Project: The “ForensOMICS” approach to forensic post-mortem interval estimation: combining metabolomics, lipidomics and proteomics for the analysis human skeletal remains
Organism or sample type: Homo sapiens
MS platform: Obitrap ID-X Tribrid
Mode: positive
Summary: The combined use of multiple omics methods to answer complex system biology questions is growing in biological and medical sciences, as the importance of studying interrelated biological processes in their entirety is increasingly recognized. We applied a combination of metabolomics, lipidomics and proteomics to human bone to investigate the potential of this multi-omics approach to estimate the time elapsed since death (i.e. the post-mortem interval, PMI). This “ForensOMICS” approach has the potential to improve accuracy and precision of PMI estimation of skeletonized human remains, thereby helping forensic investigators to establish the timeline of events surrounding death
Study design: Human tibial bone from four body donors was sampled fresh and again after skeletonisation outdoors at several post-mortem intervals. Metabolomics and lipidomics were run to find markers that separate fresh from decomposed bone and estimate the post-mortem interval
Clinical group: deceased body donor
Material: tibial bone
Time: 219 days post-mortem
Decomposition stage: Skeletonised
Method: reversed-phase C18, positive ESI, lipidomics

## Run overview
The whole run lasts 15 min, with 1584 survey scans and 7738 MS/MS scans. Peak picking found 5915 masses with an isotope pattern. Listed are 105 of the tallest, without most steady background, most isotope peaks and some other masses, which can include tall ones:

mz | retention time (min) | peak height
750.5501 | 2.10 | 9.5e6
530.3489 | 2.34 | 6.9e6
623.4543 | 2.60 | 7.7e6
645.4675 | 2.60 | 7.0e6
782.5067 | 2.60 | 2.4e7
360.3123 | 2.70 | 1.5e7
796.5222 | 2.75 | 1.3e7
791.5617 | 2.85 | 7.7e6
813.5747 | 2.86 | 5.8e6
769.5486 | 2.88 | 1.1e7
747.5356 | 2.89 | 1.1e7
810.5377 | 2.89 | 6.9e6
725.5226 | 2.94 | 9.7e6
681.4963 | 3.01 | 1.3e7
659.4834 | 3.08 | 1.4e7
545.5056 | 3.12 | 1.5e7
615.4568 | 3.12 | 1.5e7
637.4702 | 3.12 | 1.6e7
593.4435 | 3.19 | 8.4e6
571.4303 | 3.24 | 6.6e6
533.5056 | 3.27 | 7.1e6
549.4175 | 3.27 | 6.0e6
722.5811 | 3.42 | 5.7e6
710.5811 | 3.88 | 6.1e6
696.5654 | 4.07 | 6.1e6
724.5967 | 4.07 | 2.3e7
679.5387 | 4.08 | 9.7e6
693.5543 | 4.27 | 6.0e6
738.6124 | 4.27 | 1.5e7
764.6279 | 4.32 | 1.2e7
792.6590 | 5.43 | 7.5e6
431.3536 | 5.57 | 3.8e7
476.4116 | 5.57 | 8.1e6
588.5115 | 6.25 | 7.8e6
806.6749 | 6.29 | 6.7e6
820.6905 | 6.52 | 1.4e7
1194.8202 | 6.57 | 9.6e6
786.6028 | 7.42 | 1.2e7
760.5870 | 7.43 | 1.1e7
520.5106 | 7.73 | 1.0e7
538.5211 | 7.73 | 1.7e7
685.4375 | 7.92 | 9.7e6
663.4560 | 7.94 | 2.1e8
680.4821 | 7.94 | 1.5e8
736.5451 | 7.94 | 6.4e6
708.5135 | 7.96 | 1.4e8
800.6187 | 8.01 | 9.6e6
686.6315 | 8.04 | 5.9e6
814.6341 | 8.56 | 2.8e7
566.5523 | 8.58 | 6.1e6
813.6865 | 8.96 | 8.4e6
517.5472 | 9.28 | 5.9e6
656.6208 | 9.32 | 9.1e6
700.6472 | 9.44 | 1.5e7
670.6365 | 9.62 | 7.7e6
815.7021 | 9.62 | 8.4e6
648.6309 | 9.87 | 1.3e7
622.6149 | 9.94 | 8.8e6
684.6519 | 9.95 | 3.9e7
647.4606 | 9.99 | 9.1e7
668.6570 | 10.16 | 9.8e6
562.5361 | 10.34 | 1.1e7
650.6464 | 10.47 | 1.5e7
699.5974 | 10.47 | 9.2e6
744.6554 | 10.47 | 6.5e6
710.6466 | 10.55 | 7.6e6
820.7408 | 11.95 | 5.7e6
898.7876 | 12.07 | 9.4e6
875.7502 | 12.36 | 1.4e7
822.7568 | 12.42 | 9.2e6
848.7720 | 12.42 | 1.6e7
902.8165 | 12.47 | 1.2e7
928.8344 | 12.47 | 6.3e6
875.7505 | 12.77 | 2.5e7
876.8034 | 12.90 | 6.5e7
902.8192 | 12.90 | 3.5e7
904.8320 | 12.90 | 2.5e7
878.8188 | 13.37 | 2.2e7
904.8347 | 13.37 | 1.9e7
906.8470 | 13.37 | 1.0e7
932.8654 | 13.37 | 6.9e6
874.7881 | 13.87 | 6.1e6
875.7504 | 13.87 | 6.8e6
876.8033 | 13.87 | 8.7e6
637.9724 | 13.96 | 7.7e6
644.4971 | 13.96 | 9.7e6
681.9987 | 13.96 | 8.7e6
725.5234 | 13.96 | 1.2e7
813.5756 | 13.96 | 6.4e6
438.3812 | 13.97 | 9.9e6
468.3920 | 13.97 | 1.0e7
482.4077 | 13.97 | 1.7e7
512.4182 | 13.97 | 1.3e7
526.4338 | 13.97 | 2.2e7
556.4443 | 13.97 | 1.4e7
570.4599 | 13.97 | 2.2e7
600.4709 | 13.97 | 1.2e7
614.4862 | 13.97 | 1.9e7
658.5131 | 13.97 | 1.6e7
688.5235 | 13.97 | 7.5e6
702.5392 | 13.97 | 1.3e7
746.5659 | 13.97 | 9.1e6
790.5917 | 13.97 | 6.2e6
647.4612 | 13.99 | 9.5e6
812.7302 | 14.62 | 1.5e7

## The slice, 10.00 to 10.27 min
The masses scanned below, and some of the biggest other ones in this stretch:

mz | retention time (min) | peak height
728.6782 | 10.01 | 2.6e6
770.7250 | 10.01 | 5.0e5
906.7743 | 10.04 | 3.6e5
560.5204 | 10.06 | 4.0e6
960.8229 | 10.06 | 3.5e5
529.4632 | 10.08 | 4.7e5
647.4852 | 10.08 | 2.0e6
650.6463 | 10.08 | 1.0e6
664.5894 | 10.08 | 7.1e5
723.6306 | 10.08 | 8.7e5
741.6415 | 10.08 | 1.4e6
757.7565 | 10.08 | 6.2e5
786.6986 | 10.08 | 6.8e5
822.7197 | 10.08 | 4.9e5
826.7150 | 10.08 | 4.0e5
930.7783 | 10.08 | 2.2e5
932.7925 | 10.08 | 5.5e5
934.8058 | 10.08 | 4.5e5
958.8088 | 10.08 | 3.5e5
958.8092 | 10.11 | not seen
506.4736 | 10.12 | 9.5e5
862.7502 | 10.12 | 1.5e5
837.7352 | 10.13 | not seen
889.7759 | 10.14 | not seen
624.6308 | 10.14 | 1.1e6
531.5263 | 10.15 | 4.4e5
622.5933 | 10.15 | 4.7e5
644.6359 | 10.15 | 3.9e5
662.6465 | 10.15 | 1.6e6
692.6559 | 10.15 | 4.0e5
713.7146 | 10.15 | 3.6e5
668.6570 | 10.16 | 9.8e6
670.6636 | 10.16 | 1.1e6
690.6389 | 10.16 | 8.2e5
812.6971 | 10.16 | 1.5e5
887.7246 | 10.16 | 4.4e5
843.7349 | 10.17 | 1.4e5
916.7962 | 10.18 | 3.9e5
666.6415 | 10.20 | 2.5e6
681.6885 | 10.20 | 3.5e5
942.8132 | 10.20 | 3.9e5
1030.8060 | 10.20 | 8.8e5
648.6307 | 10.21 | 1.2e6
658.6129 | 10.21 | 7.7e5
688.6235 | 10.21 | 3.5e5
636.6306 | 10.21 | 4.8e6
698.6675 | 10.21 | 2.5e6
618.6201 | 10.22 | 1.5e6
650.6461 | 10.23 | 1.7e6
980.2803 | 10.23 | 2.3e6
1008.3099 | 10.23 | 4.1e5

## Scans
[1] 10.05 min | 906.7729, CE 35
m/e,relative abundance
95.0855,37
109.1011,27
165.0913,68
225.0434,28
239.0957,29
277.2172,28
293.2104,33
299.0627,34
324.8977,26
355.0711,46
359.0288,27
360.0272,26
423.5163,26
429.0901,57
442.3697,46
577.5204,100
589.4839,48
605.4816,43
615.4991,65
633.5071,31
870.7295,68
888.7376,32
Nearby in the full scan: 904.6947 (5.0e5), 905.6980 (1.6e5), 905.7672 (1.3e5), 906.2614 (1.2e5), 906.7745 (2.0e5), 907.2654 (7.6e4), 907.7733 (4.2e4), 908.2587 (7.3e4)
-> Best ion formula, uncertain: C55H102NO8+. What was isolated is the M+2 isotope of that ion. (p = 0.54)

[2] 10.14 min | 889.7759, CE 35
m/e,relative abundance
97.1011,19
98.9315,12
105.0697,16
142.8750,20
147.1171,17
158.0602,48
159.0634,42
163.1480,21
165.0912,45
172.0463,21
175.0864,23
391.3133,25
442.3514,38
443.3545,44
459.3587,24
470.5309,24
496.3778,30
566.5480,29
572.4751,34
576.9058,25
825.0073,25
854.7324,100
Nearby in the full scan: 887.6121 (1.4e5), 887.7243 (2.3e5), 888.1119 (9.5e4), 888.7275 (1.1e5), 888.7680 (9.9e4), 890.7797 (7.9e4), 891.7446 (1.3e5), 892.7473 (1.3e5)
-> Low-mass fragments fit 163.1480 C12H19+, 147.1171 C11H15+, 105.0697 C8H9+, 97.1011 C7H13+. No confident formula. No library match.

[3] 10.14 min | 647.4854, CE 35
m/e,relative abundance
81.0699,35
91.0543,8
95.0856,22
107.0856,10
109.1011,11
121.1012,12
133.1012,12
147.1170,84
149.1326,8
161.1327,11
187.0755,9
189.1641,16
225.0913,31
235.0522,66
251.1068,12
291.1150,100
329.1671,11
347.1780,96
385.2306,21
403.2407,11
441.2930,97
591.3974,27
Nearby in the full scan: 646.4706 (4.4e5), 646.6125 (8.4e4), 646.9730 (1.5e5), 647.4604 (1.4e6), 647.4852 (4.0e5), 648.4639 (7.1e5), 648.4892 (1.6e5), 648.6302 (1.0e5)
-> Low-mass fragments fit 161.1327 C12H17+, 149.1326 C11H17+, 147.1170 C11H15+, 121.1012 C9H13+, 109.1011 C8H13+, 107.0856 C8H11+, 95.0856 C7H11+, 91.0543 C7H7+, 81.0699 C6H9+. No confident formula. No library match. The spectrum may be mixed.

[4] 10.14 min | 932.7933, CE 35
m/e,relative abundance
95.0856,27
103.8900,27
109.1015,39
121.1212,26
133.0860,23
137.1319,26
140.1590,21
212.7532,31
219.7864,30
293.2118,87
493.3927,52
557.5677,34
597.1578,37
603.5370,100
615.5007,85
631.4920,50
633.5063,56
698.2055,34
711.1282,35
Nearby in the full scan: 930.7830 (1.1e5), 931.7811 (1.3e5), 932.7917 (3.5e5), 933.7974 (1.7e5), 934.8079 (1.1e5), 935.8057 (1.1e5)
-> Composition C57H106NO8+; not identified further. A better scan would help confirm this. (p = 0.91).
Assigned peaks:
  95.0856 C7H11+
  109.1015 C8H13+
  137.1319 C10H17+
  293.2118 C18H29O3+
  493.3927 C33H51NO2+•
  557.5677 C39H73O+
  603.5370 C39H71O4+
  615.5007 C39H67O5+
  631.4920 C39H67O6+

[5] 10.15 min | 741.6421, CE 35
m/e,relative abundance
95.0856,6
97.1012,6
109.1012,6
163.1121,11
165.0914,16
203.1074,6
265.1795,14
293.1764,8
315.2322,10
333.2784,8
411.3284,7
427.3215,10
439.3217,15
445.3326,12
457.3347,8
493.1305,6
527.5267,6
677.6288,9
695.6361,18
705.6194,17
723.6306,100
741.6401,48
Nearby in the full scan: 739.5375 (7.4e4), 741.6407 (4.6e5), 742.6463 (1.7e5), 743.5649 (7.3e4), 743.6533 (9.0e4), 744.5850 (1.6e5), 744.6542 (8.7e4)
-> Best ion formula, uncertain: C48H85O5+. (p = 0.58).
Assigned peaks:
  95.0856 C7H11+
  97.1012 C7H13+
  109.1012 C8H13+
  163.1121 C11H15O+
  165.0914 C10H13O2+
  203.1074 C13H15O2+
  265.1795 C16H25O3+
  315.2322 C21H31O2+
  333.2784 C22H37O2+
  427.3215 C28H43O3+
  445.3326 C28H45O4+
  695.6361 C47H83O3+ (CH2O2 lost)
  705.6194 C48H81O3+ (2 H2O lost)
  723.6306 C48H83O4+ (H2O lost)
  741.6401 C48H85O5+ (precursor)

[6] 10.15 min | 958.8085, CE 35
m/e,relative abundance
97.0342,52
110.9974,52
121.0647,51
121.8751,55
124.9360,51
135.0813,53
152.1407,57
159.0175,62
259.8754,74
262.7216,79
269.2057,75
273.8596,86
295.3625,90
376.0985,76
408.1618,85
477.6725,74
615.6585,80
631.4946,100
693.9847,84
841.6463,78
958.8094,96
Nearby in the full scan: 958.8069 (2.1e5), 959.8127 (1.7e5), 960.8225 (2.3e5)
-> Best ion formula, uncertain: C59H108NO8+. A better scan would help confirm this. Much of the strong signal is not assigned to this ion.

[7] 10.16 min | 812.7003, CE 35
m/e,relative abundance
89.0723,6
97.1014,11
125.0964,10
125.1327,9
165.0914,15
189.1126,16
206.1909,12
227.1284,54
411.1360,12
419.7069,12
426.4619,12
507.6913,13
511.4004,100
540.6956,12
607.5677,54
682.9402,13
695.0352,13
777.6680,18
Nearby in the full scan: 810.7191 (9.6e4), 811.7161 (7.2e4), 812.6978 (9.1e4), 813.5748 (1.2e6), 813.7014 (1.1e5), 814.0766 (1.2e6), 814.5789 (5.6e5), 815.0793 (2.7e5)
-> Low-mass fragments fit 165.0914 C10H13O2+, 125.1327 C9H17+, 125.0964 C8H13O+, 97.1014 C7H13+. No confident formula. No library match.

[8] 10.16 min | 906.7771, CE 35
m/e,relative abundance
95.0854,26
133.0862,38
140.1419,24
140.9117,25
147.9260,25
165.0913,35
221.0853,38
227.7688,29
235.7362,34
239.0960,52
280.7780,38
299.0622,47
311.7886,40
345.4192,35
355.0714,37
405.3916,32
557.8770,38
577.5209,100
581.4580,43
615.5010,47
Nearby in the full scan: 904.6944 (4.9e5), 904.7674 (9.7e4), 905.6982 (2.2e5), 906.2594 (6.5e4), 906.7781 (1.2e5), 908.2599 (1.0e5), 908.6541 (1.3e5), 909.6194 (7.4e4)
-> Best ion formula, uncertain: C55H104NO8+. A better scan would help confirm this.

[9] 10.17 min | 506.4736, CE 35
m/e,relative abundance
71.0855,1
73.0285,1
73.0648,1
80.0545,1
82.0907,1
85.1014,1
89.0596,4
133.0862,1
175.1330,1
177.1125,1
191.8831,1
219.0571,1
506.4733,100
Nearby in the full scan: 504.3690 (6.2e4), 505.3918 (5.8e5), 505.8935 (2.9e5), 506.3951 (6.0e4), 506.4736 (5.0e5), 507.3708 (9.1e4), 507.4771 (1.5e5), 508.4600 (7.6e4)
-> Low-mass fragments fit 89.0596 C4H9O2+, 85.1014 C6H13+, 73.0648 C4H9O+, 73.0285 C3H5O2+, 71.0855 C5H11+. No confident formula. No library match.

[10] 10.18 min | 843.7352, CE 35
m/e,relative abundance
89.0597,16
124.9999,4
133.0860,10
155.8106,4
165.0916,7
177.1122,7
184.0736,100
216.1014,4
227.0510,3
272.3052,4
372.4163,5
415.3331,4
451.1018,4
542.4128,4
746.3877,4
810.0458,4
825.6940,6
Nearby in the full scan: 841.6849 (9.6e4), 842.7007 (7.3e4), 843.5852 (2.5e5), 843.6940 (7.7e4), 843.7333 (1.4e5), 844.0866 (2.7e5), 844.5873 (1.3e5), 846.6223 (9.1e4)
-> [M+H]+ of SM 44:1;O2, C49H99N2O6P. A better scan would help confirm this. (p = 0.92) The spectrum may be mixed.
Assigned peaks:
  124.9999 C2H6O4P+
  165.0916 C10H13O2+
  184.0736 C5H15NO4P+

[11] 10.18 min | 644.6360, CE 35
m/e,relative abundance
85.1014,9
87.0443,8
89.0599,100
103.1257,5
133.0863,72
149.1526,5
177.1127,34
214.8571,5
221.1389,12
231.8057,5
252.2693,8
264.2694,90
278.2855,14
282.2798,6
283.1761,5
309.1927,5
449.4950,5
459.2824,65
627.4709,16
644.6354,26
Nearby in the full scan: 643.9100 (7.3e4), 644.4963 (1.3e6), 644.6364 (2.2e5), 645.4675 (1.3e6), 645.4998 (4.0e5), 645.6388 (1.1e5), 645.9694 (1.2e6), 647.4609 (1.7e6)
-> Best ion formula, uncertain: C43H82NO2+. The call may need more than this one scan. (p = 0.64) The spectrum may be mixed.
Assigned peaks:
  85.1014 C6H13+
  87.0443 C4H7O2+
  252.2693 C17H34N+
  264.2694 C18H34N+
  278.2855 C19H36N+
  282.2798 C18H36NO+
  644.6354 C43H82NO2+ (precursor)

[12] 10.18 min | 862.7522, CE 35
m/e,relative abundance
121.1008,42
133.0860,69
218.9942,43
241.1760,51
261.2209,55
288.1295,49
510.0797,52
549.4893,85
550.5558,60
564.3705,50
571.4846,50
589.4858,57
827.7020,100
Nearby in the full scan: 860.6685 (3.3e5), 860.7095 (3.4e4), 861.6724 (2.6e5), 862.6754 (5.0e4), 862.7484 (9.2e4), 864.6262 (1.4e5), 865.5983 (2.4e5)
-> Composition C53H100NO7+; not identified further. A better scan would help confirm this.

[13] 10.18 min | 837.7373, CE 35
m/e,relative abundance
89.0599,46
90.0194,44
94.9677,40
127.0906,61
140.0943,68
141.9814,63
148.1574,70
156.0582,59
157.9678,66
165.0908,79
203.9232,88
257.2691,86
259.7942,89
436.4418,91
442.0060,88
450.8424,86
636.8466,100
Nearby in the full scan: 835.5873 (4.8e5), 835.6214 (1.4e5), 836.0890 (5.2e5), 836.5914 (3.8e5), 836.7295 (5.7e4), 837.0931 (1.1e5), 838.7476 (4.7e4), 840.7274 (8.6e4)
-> Best ion formula, uncertain: C55H97O5+. A better scan would help confirm this. Much of the strong signal is not assigned to this ion.

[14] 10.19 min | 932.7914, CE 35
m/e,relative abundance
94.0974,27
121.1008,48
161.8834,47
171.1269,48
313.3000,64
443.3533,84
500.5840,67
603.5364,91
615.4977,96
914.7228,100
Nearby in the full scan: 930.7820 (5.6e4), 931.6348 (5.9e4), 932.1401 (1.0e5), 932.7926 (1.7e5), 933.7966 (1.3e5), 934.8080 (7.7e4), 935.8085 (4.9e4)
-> Composition C57H106NO8+; not identified further. A better scan would help confirm this.

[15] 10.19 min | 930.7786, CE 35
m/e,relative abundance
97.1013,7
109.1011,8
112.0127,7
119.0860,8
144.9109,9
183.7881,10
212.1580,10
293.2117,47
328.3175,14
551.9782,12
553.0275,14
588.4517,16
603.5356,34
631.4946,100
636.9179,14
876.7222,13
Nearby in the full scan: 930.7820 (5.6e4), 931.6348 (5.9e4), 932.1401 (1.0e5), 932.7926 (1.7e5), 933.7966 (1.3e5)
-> Ion C57H104NO8+, likely [M+NH4]+ of C57H100O8; structure open. (p = 0.91).
Assigned peaks:
  97.1013 C7H13+
  109.1011 C8H13+
  119.0860 C9H11+
  293.2117 C18H29O3+
  603.5356 C39H71O4+
  631.4946 C39H67O6+
  876.7222 C57H96O6+•

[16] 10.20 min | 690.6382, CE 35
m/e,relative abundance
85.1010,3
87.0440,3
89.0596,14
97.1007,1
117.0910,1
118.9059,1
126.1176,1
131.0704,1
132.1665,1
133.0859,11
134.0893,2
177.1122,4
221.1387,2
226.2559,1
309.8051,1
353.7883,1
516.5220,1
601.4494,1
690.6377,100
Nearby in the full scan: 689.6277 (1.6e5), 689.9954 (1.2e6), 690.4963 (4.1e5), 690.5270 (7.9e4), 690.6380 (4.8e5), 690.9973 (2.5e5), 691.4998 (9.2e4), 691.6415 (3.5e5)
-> Likely the lipid Cer 42:0;O3 (C42H85NO4, [M+Na]+). Another ion of the same compound would help confirm this. (p = 0.86) The spectrum may be mixed.
Assigned peaks:
  85.1010 C6H13+
  87.0440 C4H7O2+
  97.1007 C7H13+
  117.0910 C6H13O2+
  131.0704 C6H11O3+
  690.6377 C42H85NNaO4+ (precursor)

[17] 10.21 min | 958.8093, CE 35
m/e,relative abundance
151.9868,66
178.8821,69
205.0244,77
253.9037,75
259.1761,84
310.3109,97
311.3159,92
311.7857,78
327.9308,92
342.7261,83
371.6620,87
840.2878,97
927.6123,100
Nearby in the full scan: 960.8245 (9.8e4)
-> Best ion formula, uncertain: C59H108NO8+. A better scan would help confirm this. Much of the strong signal is not assigned to this ion.

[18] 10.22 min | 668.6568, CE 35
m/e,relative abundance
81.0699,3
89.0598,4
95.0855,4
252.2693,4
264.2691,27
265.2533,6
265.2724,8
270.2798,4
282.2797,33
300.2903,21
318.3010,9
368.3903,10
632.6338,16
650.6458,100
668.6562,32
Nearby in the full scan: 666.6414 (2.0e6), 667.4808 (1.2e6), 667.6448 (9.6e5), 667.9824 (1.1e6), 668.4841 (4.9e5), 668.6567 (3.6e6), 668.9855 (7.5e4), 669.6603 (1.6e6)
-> Appears at about the same time as scan 16, and the two masses fit one molecule, C42H85NO4, as [M+Na]+ there and [M+H]+ here. Likely the lipid Cer 42:0;O3 (C42H85NO4, [M+H]+). (p = 0.72).
Assigned peaks:
  252.2693 C17H34N+
  264.2691 C18H34N+
  265.2533 C18H33O+
  282.2797 C18H36NO+
  300.2903 C18H38NO2+
  318.3010 C18H40NO3+
  368.3903 C24H50NO+
  632.6338 C42H82NO2+ (2 H2O lost)
  650.6458 C42H84NO3+ (H2O lost)
  668.6562 C42H86NO4+ (precursor)

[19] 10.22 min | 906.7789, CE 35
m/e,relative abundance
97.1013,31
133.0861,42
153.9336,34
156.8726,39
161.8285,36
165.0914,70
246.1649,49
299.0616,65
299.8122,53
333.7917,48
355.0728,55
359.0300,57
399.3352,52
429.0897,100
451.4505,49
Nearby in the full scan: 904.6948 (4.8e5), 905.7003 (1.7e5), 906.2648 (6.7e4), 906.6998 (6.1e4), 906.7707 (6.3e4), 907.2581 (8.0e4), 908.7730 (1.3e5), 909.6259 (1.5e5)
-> Best ion formula, uncertain: C55H104NO8+. A better scan would help confirm this. The spectrum may be mixed.

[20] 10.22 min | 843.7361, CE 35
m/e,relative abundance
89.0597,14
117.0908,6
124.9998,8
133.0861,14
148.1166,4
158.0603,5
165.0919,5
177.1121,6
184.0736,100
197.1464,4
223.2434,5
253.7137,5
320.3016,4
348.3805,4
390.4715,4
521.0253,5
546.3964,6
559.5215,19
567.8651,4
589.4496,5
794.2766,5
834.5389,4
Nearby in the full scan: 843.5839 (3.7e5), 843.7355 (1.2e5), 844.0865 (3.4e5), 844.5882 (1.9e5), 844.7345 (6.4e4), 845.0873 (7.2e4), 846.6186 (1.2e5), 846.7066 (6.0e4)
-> [M+H]+ of SM 44:1;O2, C49H99N2O6P. A better scan would help confirm this. (p = 0.92) The spectrum may be mixed.
Assigned peaks:
  117.0908 C6H13O2+
  124.9998 C2H6O4P+
  158.0603 C10H8NO+
  165.0919 C10H13O2+
  184.0736 C5H15NO4P+
  559.5215 C34H72O3P+

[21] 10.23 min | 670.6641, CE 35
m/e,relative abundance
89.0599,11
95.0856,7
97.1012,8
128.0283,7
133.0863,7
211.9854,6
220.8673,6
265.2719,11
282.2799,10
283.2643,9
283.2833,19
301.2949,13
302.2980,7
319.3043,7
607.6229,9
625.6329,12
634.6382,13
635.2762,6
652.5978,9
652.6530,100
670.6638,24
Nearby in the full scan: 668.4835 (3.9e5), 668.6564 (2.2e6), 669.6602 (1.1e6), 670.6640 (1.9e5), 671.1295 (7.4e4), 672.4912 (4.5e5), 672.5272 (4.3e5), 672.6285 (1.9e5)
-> Best ion formula, uncertain: C42H86NO4+. What was isolated is the M+2 isotope of that ion.

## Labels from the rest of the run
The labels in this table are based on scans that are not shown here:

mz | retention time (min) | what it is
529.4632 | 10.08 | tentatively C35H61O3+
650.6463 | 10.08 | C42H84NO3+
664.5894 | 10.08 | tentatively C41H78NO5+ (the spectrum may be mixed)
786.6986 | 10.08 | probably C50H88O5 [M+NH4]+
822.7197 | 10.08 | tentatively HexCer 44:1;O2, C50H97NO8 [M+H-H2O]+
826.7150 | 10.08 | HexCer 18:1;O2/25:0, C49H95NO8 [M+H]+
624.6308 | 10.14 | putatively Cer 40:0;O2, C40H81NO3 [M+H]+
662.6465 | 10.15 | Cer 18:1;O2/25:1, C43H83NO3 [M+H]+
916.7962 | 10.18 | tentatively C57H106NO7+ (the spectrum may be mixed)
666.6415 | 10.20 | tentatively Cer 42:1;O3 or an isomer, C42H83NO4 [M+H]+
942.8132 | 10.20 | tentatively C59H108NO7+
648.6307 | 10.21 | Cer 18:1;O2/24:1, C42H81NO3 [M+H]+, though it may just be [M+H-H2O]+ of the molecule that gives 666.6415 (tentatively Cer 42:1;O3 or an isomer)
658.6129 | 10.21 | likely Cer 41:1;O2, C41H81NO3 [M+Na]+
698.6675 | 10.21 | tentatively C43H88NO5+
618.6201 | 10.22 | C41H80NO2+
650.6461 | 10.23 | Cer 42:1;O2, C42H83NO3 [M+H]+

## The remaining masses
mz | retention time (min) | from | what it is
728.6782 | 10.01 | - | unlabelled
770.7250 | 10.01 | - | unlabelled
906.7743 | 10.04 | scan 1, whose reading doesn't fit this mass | unlabelled
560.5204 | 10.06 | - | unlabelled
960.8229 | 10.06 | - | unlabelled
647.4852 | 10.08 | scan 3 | unlabelled
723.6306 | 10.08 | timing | probably an in-source fragment of the molecule that gives 741.6415 (tentatively C48H85O5+)
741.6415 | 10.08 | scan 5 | tentatively C48H85O5+
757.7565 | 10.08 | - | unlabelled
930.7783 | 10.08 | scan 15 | probably C57H100O8 [M+NH4]+
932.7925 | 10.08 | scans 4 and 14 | probably C57H106NO8+
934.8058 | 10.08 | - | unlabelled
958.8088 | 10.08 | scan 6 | tentatively C59H108NO8+ (the spectrum may be mixed)
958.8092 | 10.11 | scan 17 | tentatively C59H108NO8+ (the spectrum may be mixed) (not in the survey scan, so doubtful)
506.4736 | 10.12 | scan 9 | unlabelled
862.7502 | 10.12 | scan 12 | probably C53H100NO7+
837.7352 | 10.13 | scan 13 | tentatively C55H97O5+ (the spectrum may be mixed) (not in the survey scan, so doubtful)
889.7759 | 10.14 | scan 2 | unlabelled
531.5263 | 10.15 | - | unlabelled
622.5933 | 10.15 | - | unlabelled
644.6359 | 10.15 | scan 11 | tentatively C43H82NO2+ (the spectrum may be mixed)
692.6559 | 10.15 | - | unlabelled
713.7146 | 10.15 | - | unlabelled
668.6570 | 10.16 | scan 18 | likely Cer 42:0;O3, C42H85NO4 [M+H]+
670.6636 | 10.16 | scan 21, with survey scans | probably an isotope peak of 668.6570
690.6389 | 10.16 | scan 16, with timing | probably [M+Na]+ of the molecule that gives 668.6570 (likely Cer 42:0;O3)
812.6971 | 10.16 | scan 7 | unlabelled
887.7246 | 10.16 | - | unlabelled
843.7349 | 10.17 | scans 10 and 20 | likely SM 44:1;O2, C49H99N2O6P [M+H]+ (the spectrum may be mixed)
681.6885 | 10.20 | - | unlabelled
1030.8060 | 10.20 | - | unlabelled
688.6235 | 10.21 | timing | probably [M+Na]+ of the molecule that gives 666.6415 (tentatively Cer 42:1;O3 or an isomer)
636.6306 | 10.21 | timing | probably [M+H]+ of the molecule that gives 658.6129 (likely Cer 41:1;O2)
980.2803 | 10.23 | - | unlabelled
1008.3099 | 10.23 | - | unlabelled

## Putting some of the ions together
- At 10.16 min, 2 masses probably come from one molecule, likely Cer 42:0;O3 (C42H85NO4): 668.6570 [M+H]+ and 690.6389 [M+Na]+.
- At 10.20 min, 2 masses probably come from one molecule, tentatively Cer 42:1;O3 or an isomer (C42H83NO4): 666.6415 [M+H]+ and 688.6235 [M+Na]+.
- At 10.21 min, 2 masses probably come from one molecule, likely Cer 41:1;O2 (C41H81NO3): 658.6129 [M+Na]+ and 636.6306 [M+H]+.